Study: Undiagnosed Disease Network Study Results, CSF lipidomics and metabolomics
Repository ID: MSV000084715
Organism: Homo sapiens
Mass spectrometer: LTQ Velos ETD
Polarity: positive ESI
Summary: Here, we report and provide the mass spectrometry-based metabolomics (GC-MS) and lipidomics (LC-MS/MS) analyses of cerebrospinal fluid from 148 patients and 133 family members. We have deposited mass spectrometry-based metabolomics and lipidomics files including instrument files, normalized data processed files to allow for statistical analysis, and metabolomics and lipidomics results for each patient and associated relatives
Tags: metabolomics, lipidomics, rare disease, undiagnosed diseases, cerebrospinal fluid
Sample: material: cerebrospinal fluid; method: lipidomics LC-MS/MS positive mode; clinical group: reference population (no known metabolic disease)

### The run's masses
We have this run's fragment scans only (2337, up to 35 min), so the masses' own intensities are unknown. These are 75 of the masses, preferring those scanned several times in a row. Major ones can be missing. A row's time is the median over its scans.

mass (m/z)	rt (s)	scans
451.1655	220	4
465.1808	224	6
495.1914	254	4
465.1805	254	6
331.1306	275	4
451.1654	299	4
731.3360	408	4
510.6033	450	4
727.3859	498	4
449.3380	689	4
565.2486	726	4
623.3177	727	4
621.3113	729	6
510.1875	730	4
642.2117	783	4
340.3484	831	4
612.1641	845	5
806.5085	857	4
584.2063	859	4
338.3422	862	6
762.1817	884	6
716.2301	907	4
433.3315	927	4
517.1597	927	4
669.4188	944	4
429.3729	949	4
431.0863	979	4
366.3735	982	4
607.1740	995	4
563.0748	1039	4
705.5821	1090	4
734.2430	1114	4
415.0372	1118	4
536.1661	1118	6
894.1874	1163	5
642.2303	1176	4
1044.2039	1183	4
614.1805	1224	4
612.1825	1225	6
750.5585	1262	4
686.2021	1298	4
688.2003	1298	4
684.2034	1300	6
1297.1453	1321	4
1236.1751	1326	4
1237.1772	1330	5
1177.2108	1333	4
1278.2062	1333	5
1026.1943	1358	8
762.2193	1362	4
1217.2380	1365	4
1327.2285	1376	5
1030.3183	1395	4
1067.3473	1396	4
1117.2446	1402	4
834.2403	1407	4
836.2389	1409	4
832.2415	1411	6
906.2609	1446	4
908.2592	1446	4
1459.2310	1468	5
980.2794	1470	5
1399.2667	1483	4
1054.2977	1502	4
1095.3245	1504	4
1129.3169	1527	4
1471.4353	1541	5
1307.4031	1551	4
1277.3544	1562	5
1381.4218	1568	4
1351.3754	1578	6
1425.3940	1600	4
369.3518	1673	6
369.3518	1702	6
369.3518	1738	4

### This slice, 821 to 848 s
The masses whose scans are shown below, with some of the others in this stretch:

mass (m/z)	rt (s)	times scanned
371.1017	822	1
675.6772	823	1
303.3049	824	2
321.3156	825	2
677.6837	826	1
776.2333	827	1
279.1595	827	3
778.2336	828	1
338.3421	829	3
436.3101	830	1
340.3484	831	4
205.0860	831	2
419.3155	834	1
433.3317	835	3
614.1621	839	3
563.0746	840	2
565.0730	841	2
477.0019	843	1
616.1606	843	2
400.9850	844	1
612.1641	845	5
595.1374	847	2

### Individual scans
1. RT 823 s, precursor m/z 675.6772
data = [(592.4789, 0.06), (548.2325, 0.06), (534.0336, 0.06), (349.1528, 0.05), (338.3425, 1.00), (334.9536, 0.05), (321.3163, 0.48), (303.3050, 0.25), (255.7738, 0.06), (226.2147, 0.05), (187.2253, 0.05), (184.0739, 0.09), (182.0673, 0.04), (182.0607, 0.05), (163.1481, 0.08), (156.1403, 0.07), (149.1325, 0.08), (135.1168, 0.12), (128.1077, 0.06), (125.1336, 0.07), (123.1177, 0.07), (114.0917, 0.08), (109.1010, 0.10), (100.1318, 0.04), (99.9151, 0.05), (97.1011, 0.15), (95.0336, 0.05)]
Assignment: Tentative composition C44H87N2O2+. (p = 0.74).
Peaks:
338.3425 C22H44NO+
321.3163 C22H41O+
303.3050 C22H39+
163.1481 C12H19+
149.1325 C11H17+
135.1168 C10H15+
128.1077 C7H14NO+
125.1336 C9H17+
123.1177 C9H15+
114.0917 C6H12NO+
109.1010 C8H13+
97.1011 C7H13+

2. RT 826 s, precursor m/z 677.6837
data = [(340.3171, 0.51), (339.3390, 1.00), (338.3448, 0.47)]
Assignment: Tentative composition C44H87N2O2+. What was isolated is the M+2 isotope of that ion.

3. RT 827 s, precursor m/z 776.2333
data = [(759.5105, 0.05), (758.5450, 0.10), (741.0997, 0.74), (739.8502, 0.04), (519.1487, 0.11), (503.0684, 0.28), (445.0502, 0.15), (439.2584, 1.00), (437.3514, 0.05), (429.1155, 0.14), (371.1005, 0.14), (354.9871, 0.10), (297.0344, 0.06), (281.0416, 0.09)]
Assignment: Likely siloxane background ion. This scan alone may not settle the call. (p = 0.93)

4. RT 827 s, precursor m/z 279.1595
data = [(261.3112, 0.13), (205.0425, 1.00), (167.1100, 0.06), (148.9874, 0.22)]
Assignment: Tentative composition C16H23O4+. Some main peaks are unassigned, so the spectrum may be mixed.

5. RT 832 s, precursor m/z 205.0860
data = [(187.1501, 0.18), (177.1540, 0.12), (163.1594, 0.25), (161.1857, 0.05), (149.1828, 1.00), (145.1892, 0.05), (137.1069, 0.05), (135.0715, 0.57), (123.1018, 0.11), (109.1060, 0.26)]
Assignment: Composition C12H13O3+; not identified further. This scan alone may not settle the call. Some main peaks are unassigned, so the spectrum may be mixed.

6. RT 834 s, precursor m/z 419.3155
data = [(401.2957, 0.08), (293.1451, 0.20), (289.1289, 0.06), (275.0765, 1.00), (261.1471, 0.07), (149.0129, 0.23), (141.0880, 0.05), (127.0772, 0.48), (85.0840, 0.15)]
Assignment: Tentative composition C26H43O4+. This scan alone may not settle the call. Some main peaks are unassigned, so the spectrum may be mixed.

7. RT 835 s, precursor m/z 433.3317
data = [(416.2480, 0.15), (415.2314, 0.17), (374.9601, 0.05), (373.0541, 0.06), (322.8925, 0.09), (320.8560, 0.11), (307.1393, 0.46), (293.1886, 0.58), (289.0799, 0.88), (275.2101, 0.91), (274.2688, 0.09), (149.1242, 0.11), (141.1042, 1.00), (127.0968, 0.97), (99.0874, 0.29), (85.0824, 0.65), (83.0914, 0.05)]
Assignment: Tentative composition C27H45O4+. This scan alone may not settle the call. Some main peaks are unassigned, so the spectrum may be mixed.

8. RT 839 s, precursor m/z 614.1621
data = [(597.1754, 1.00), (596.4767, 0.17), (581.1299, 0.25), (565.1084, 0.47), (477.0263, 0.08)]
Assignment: Likely siloxane background ion. This scan alone may not settle the call. (p = 0.93)

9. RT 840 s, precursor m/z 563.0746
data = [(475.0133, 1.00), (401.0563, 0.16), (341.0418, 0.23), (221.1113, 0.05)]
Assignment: Likely siloxane background ion. This scan alone may not settle the call. (p = 0.93)

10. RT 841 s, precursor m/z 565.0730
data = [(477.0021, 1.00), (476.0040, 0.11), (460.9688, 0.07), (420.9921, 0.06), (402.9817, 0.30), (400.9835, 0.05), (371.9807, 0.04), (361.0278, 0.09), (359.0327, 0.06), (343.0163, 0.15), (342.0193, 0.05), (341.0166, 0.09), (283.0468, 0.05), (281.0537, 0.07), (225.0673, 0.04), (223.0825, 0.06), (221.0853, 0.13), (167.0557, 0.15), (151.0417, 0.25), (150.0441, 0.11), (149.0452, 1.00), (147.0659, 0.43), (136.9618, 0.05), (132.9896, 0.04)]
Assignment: Likely siloxane background ion. (p = 0.95)

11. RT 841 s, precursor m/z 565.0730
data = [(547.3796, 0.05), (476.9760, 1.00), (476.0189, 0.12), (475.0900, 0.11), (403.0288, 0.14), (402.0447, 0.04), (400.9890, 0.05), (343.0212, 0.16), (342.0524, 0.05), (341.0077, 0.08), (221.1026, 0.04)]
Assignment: Likely siloxane background ion. This scan alone may not settle the call. (p = 0.93)

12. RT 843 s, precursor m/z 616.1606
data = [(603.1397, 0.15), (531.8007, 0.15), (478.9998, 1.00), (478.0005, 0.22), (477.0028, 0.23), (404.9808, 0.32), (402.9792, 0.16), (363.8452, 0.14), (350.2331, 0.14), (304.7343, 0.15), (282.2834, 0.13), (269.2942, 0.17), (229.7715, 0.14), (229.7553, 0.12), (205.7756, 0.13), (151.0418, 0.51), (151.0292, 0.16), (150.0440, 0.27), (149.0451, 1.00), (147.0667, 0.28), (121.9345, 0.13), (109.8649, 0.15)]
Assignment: Likely siloxane background ion. This scan alone may not settle the call. (p = 0.93)

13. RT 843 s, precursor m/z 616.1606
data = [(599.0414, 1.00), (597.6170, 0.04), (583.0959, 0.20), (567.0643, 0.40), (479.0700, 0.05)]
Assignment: Likely siloxane background ion. This scan alone may not settle the call. (p = 0.93)

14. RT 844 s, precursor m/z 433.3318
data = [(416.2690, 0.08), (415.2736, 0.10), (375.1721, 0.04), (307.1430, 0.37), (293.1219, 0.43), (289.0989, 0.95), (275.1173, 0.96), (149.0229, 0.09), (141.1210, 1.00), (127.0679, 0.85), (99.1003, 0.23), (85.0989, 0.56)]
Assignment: Tentative composition C27H45O4+. This scan alone may not settle the call. Some main peaks are unassigned, so the spectrum may be mixed.

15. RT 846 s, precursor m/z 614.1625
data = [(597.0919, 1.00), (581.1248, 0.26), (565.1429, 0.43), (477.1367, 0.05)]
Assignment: Likely siloxane background ion. This scan alone may not settle the call. (p = 0.93)

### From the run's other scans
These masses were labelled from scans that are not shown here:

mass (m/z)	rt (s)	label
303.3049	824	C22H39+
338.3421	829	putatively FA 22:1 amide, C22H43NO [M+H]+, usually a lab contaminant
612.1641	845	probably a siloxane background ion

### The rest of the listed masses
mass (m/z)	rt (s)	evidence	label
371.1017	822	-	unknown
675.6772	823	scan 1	tentatively C44H87N2O2+
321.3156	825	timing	probably [M+H-NH3]+ of the molecule that gives 338.3421 (putatively FA 22:1 amide), usually a lab contaminant
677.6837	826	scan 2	perhaps an isotope peak of C44H87N2O2+
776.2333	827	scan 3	probably a siloxane background ion
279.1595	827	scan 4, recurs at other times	tentatively C16H23O4+ (the spectrum may be mixed) (perhaps background, or a peak's tail)
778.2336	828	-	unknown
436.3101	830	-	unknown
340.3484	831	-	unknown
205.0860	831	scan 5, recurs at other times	probably C12H13O3+ (the spectrum may be mixed) (perhaps background, or a peak's tail)
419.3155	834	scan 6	tentatively C26H43O4+ (the spectrum may be mixed)
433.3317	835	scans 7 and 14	tentatively C27H45O4+ (the spectrum may be mixed)
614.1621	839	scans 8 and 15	probably a siloxane background ion
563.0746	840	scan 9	probably a siloxane background ion
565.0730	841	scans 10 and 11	probably a siloxane background ion
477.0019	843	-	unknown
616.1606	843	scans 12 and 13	probably a siloxane background ion
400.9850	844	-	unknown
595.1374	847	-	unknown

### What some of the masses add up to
- At 829 s, 2 masses probably come from one molecule, putatively FA 22:1 amide (C22H43NO), usually a lab contaminant: 338.3421 [M+H]+ and 321.3156 [M+H-NH3]+.